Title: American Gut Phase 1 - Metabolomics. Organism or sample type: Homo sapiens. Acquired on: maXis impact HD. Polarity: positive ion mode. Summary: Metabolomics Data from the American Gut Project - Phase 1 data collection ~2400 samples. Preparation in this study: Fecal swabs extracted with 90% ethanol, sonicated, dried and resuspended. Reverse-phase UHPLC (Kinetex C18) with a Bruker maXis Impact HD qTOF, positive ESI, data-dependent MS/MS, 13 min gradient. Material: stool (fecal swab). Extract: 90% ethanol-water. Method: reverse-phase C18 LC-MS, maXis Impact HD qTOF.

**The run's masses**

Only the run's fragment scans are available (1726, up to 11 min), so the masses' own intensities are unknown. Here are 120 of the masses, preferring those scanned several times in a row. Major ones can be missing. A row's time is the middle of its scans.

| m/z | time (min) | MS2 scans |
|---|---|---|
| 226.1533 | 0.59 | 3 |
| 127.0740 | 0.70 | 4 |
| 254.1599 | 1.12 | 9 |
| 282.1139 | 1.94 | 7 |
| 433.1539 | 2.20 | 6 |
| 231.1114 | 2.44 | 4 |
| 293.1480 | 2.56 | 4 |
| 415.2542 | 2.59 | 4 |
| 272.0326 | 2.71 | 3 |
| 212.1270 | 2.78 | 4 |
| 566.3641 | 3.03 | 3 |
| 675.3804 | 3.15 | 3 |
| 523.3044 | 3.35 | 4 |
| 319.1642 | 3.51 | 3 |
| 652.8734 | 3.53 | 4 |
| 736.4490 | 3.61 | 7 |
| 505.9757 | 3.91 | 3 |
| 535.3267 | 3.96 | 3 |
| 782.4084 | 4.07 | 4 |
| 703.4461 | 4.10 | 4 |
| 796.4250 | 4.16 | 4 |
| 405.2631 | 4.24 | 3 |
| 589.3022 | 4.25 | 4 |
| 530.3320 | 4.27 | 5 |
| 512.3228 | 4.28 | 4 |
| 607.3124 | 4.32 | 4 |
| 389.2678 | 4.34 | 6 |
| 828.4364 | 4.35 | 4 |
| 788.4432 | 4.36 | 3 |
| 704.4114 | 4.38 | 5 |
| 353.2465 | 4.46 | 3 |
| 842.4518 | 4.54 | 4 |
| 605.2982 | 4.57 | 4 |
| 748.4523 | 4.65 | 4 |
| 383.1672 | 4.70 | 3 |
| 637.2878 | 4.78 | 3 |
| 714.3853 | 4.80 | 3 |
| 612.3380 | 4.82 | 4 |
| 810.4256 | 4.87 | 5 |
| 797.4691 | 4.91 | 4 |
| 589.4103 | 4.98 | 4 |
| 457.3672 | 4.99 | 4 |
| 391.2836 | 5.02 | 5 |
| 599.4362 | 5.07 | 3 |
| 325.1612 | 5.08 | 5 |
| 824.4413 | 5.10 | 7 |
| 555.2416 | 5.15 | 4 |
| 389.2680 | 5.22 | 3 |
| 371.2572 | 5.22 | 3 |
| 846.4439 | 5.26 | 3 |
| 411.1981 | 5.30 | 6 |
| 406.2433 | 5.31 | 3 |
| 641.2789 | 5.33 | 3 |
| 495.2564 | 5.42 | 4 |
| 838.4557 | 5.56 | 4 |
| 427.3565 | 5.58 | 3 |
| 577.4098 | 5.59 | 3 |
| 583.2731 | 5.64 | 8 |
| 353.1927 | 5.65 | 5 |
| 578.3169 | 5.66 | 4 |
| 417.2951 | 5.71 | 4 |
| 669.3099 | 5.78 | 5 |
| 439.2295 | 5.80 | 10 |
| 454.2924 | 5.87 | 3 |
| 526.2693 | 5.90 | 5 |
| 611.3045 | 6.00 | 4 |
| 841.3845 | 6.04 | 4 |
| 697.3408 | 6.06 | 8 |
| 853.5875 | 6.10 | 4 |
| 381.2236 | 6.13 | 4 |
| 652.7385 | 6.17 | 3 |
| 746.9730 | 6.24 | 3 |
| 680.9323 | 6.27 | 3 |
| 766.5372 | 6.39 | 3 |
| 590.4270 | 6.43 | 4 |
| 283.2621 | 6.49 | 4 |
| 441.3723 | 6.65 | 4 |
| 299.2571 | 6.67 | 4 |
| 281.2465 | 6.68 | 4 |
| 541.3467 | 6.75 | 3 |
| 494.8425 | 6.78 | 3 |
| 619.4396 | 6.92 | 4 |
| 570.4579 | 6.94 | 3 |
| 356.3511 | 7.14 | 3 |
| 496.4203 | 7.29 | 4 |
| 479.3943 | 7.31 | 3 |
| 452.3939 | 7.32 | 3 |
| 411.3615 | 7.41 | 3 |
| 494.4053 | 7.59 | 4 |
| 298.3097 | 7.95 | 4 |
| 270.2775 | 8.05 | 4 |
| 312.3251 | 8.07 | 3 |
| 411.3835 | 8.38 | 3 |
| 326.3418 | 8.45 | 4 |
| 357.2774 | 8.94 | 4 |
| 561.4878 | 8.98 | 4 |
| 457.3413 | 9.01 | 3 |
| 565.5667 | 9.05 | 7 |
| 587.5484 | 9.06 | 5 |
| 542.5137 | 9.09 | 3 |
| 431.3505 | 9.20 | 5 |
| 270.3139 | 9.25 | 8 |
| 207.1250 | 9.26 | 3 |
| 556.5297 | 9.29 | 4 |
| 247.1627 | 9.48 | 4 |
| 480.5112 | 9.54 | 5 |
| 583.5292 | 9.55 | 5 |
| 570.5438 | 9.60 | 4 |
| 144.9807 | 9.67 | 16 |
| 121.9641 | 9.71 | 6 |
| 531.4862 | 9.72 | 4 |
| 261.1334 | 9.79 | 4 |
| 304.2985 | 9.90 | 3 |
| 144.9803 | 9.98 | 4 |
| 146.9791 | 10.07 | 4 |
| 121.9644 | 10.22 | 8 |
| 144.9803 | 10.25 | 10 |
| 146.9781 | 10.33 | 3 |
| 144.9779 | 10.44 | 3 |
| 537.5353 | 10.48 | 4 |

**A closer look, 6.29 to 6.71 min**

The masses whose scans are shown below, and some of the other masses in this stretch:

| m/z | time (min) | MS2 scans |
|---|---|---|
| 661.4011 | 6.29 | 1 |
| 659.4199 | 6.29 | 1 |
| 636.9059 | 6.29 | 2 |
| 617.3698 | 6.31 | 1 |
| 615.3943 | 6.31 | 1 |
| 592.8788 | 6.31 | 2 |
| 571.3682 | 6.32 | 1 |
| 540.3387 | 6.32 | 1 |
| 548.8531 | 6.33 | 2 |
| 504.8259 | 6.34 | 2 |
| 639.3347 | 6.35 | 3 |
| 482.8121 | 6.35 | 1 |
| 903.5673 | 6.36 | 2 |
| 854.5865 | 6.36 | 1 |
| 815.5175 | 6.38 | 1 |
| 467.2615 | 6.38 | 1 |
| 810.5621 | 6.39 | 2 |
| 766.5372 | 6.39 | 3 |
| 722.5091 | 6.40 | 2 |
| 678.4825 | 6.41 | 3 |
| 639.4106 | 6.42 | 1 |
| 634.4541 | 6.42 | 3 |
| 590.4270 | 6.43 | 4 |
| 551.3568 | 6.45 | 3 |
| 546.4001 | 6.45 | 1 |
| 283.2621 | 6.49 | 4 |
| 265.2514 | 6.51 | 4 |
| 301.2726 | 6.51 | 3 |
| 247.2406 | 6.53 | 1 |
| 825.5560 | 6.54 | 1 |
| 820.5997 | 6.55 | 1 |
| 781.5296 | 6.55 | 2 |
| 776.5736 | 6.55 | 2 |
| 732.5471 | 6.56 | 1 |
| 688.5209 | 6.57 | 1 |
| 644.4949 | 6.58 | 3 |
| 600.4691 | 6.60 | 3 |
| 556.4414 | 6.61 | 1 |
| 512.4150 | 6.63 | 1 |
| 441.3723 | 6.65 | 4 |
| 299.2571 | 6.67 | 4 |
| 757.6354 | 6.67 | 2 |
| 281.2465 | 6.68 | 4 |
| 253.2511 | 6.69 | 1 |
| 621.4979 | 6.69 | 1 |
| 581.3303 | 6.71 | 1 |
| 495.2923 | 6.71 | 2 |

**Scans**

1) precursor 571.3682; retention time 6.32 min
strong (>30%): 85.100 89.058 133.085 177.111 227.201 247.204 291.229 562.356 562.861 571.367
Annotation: The ion is C27H55O12+. This scan alone may not settle the call.

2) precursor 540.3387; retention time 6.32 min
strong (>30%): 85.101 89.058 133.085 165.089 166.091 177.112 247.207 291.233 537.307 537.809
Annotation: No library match. No formula scored well. Low-mass fragments fit 85.101 C6H13+.

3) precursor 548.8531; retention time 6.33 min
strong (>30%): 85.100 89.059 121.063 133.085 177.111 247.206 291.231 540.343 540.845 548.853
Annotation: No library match. No formula scored well. Low-mass fragments fit 85.100 C6H13+.

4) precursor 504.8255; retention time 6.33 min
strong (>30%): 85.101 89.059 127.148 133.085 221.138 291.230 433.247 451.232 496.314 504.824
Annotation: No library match. No formula scored well. Low-mass fragments fit 127.148 C9H19+, 89.059 C4H9O2+, 85.101 C6H13+.

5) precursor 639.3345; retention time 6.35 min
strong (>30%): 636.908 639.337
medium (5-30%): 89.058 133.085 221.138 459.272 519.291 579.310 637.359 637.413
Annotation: Ion formula probably C31H52NaO12+. This scan alone may not settle the call.

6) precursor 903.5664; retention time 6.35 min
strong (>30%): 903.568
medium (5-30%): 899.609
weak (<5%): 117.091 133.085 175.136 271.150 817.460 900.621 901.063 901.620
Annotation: Ion formula probably C45H84NaO16+. This ion alone may not settle the call.

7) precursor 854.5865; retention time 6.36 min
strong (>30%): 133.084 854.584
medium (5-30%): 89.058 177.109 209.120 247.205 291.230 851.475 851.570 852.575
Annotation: Ion formula probably C43H84NO15+. This scan alone may not settle the call.

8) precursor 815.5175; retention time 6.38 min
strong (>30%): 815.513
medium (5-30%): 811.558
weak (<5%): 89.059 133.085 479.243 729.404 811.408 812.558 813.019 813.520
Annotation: Ion formula probably C41H76NaO14+. This ion alone may not settle the call.

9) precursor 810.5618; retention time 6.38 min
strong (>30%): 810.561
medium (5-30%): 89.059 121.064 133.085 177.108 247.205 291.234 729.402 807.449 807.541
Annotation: Ion formula probably C41H80NO14+. This scan alone may not settle the call.

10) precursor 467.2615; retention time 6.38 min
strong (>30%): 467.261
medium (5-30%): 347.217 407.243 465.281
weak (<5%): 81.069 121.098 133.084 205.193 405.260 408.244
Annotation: Ion formula probably C23H40NaO8+. (p = 0.84).
Assigned peaks: 347.217: C19H32NaO4+ (loss of C4H8O4) | 405.260: C22H38NaO5+ (loss of CH2O3) | 407.243: C23H35O6+ | 467.261: C23H40NaO8+ (precursor)

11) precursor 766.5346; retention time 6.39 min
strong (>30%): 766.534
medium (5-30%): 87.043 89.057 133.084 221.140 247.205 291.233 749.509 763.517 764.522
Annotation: Ion formula probably C39H76NO13+. This scan alone may not settle the call.

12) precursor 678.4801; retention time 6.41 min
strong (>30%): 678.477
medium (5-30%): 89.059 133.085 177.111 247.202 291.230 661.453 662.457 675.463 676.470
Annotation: Likely formula C35H64O11 ([M+NH4]+, ion C35H68NO11+). (p = 0.74).
Candidates for C35H64O11 [M+NH4]+, with the chance of each: CCCCCCCCCc1ccc(OCCOCCOCCOCCOCCOCCOCCOCCOCCOCCO)cc1: 0.27 | CCCCCCC(C)(C)c1ccc(OCCOCCOCCOCCOCCOCCOCCOCCOCCOCCO)cc1: 0.16 | CC(C)CC(C)CC(C)c1ccc(OCCOCCOCCOCCOCCOCCOCCOCCOCCOCCO)cc1: 0.04 | other: 0.53
Assigned peaks: 89.059: C4H9O2+ | 133.085: C6H13O3+ | 291.230: C19H31O2+ | 661.453: C35H65O11+ (loss of NH3) | 678.477: C35H68NO11+ (precursor)

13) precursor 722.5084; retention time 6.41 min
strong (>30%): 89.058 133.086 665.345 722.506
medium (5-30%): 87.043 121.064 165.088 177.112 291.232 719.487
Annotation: Ion formula probably C37H72NO12+.

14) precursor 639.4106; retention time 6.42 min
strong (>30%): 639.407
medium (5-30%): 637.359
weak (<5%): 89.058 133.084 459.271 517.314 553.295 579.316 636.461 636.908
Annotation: Ion formula probably C35H59O10+. This scan alone may not settle the call.

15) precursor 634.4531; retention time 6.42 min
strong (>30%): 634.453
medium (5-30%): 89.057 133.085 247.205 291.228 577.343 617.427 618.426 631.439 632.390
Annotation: The ion is C33H64NO10+. This scan alone may not settle the call.

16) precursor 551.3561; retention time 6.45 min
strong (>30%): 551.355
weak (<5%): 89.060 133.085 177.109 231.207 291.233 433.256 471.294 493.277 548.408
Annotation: Likely formula C29H52O8 ([M+Na]+, ion C29H52NaO8+). This ion alone may not settle the call. (p = 0.71).
Assigned peaks: 291.233: C19H31O2+ | 433.256: C23H38NaO6+ (loss of C6H14O2) | 493.277: C25H42NaO8+ (loss of C4H10) | 551.355: C29H52NaO8+ (precursor)

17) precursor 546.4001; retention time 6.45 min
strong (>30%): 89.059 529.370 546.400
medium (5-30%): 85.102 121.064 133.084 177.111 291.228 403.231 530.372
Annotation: Comes out with scan 16, and together they fit one molecule, C29H52O8, as [M+Na]+ there and [M+NH4]+ here. So this ion is probably C29H56NO8+.
Candidates for C29H52O8 [M+NH4]+, with the chance of each: CCCCCCCCCc1ccc(OCCOCCOCCOCCOCCOCCOCCO)cc1: 0.39 | CCCCCCCCCc1ccccc1OCCOCCOCCOCCOCCOCCOCCO: 0.06 | other: 0.55
Assigned peaks: 85.102: C6H13+ | 121.064: C8H9O+ | 403.231: C20H35O8+ (loss of C9H21N) | 529.370: C29H53O8+ (loss of NH3) | 546.400: C29H56NO8+ (precursor)

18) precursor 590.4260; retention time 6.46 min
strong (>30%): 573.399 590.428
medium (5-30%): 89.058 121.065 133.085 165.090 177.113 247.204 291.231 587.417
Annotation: Likely CCCCCCCCCc1ccc(OCCOCCOCCOCCOCCOCCOCCOCCO)cc1 (C31H56O9, [M+NH4]+). (p = 0.71). Likely class: Phenol ethers.
Candidates for C31H56O9 [M+NH4]+, with the chance of each: CCCCCCCCCc1ccc(OCCOCCOCCOCCOCCOCCOCCOCCO)cc1: 0.71 | other: 0.29
Assigned peaks: 121.065: C8H9O+ | 247.204: C17H27O+ from *CCOc1ccc(CCCCCCCCC)cc1 | 291.231: C19H31O2+ from *CCOCCOc1ccc(CCCCCCCCC)cc1 | 573.399: C31H57O9+ (loss of NH3) | 590.428: C31H60NO9+ (precursor)

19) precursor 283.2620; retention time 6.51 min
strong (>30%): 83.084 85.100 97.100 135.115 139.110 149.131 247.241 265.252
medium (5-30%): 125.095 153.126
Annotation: The ion is C18H35O2+. This scan alone may not settle the call.

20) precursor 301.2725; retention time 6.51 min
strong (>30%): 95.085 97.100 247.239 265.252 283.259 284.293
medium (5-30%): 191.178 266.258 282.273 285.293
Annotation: Ion formula probably C18H37O3+. Much of the strong signal is not assigned to this ion.

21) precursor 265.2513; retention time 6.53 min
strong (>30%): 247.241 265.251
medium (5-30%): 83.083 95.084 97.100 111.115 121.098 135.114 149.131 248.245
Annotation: The ion is C18H33O+. This scan alone may not settle the call. (p = 0.98).
Assigned peaks: 95.084: C7H11+ (loss of C11H22O) | 97.100: C7H13+ (loss of C11H20O) | 149.131: C11H17+ (loss of C7H16O) | 247.241: C18H31+ (loss of H2O) | 265.251: C18H33O+ (precursor)

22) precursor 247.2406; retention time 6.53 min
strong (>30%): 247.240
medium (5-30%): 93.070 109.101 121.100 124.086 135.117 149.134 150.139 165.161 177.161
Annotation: Ion formula probably C18H31+. This scan alone may not settle the call.

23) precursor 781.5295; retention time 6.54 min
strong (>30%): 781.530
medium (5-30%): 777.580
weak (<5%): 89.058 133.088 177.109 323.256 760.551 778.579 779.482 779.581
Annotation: Ion formula probably C38H78NaO14+. This ion alone may not settle the call.

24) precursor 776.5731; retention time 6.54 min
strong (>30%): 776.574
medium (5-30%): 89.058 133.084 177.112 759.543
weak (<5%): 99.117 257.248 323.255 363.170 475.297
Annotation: Ion formula probably C38H82NO14+. This scan alone may not settle the call.

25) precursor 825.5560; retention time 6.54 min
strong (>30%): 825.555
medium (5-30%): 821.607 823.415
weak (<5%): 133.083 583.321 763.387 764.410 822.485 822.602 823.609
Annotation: Ion formula probably C40H82NaO15+. This ion alone may not settle the call.

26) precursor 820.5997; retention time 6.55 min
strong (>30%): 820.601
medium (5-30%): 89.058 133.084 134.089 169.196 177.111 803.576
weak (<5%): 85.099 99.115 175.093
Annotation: Ion formula probably C40H86NO15+. This scan alone may not settle the call.

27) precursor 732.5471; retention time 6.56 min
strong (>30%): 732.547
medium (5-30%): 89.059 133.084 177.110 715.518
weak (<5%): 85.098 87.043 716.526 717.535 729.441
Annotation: Ion formula probably C36H78NO13+. This scan alone may not settle the call.

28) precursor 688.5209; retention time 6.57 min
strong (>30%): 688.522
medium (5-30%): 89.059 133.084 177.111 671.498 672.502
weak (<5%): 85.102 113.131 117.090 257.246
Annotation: The ion is C34H74NO12+. This scan alone may not settle the call.

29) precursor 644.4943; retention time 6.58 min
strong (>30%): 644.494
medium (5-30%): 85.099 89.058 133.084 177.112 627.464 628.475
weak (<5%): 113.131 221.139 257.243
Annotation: Ion formula probably C32H70NO11+. This scan alone may not settle the call.

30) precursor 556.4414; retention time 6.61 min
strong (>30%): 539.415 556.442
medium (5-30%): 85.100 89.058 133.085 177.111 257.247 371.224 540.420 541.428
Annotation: Tentatively Octaethylene glycol monododecyl ether, CCCCCCCCCCCCOCCOCCOCCOCCOCCOCCOCCOCCO or a related isomer (C28H58O9, [M+NH4]+). (p = 0.62).
Assigned peaks: 85.100: C6H13+ | 133.085: C6H13O3+ | 257.247: C16H33O2+ | 539.415: C28H59O9+ (loss of NH3) | 556.442: C28H62NO9+ (precursor)

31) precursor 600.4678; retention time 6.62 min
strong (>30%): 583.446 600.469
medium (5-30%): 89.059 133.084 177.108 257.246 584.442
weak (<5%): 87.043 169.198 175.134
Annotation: The ion is C30H66NO10+. This scan alone may not settle the call.

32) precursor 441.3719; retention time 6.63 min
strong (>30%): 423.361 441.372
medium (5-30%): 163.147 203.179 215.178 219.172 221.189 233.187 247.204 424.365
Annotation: The ion is C30H49O2+. This scan alone may not settle the call.

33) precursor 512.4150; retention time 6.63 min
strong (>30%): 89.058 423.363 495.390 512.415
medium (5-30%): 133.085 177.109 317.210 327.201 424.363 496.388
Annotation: The ion is C26H58NO8+. This scan alone may not settle the call.

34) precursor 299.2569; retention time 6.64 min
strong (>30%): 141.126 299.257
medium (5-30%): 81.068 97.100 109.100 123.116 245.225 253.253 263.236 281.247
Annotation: The ion is C18H35O3+. This scan alone may not settle the call. (p = 0.97).
Assigned peaks: 97.100: C7H13+ | 123.116: C9H15+ (loss of C9H20O3) | 245.225: C18H29+ (loss of 3 H2O) | 253.253: C17H33O+ (loss of CH2O2) | 263.236: C18H31O+ (loss of 2 H2O) | 281.247: C18H33O2+ (loss of H2O) | 299.257: C18H35O3+ (precursor)

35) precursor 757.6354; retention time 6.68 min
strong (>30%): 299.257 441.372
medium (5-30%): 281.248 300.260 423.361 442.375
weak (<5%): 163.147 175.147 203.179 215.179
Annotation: The ion is C48H85O6+. (p = 0.92).
Assigned peaks: 203.179: C15H23+ | 281.248: C18H33O2+ | 299.257: C18H35O3+ | 423.361: C30H47O+ | 441.372: C30H49O2+

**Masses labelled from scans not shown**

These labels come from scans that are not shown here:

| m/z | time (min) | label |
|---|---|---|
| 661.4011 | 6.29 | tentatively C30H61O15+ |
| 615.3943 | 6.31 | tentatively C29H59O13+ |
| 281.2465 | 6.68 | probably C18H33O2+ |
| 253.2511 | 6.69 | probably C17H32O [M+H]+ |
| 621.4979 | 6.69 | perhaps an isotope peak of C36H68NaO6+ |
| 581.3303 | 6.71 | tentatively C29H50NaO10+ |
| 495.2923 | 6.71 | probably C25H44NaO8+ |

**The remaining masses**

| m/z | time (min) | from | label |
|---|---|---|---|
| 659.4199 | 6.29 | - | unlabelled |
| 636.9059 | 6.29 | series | probably a PEG-type polymer or detergent, in a series 44.026 Da apart in neutral mass |
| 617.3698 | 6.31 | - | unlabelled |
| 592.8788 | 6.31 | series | probably a PEG-type polymer or detergent, in a series 44.026 Da apart in neutral mass |
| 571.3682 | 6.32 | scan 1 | probably C27H55O12+ |
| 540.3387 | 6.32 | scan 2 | unlabelled |
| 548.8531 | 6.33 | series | probably a PEG-type polymer or detergent, in a series 44.026 Da apart in neutral mass |
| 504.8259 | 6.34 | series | probably a PEG-type polymer or detergent, in a series 44.026 Da apart in neutral mass |
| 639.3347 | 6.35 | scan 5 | tentatively C31H52NaO12+ |
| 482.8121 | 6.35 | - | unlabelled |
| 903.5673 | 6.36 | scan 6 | tentatively C45H84NaO16+ |
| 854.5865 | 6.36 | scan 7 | tentatively C43H84NO15+, in a PEG-type series, so probably a contaminant |
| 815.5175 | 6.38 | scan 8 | tentatively C41H76NaO14+ |
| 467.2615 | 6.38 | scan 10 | tentatively C23H40NaO8+ |
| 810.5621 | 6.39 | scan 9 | tentatively C41H80NO14+, in a PEG-type series, so probably a contaminant |
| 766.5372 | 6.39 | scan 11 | tentatively C39H76NO13+, in a PEG-type series, so probably a contaminant |
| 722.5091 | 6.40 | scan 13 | tentatively C37H72NO12+, in a PEG-type series, so probably a contaminant |
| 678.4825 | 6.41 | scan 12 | probably C35H64O11 [M+NH4]+, in a PEG-type series, so probably a contaminant |
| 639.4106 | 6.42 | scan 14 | tentatively C35H59O10+ |
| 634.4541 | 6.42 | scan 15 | probably C33H64NO10+, in a PEG-type series, so probably a contaminant |
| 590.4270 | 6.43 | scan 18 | likely CCCCCCCCCc1ccc(OCCOCCOCCOCCOCCOCCOCCOCCO)cc1, C31H56O9 [M+NH4]+, usually a lab contaminant |
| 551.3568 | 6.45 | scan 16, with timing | probably [M+Na]+ of the molecule that gives 546.4001 (C29H52O8), in a PEG-type series, so probably a contaminant |
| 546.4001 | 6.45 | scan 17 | probably C29H52O8 [M+NH4]+, in a PEG-type series, so probably a contaminant |
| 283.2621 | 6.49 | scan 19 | probably C18H35O2+ |
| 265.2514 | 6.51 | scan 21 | probably C18H33O+ |
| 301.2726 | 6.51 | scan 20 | tentatively C18H37O3+ (the spectrum may be mixed) |
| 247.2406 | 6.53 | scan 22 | tentatively C18H31+ |
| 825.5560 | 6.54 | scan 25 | tentatively C40H82NaO15+ |
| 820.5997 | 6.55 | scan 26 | tentatively C40H86NO15+, in a PEG-type series, so probably a contaminant |
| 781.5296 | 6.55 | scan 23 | tentatively C38H78NaO14+ |
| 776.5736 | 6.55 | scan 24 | tentatively C38H82NO14+, in a PEG-type series, so probably a contaminant |
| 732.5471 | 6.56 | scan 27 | tentatively C36H78NO13+, in a PEG-type series, so probably a contaminant |
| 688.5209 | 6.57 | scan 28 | probably C34H74NO12+, in a PEG-type series, so probably a contaminant |
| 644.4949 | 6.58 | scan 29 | tentatively C32H70NO11+, in a PEG-type series, so probably a contaminant |
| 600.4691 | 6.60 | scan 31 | probably C30H66NO10+, in a PEG-type series, so probably a contaminant |
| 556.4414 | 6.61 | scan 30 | tentatively Octaethylene glycol monododecyl ether or an isomer, C28H58O9 [M+NH4]+, usually a lab contaminant |
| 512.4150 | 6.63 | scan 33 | probably C26H58NO8+, in a PEG-type series, so probably a contaminant |
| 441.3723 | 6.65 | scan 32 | probably C30H49O2+ |
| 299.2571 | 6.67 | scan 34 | probably C18H35O3+ |
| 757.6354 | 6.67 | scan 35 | C48H85O6+ |

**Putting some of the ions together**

- At 6.45 min, 2 masses probably come from one molecule, C29H52O8, in a PEG-type series, so probably a contaminant: 546.4001 [M+NH4]+ and 551.3568 [M+Na]+.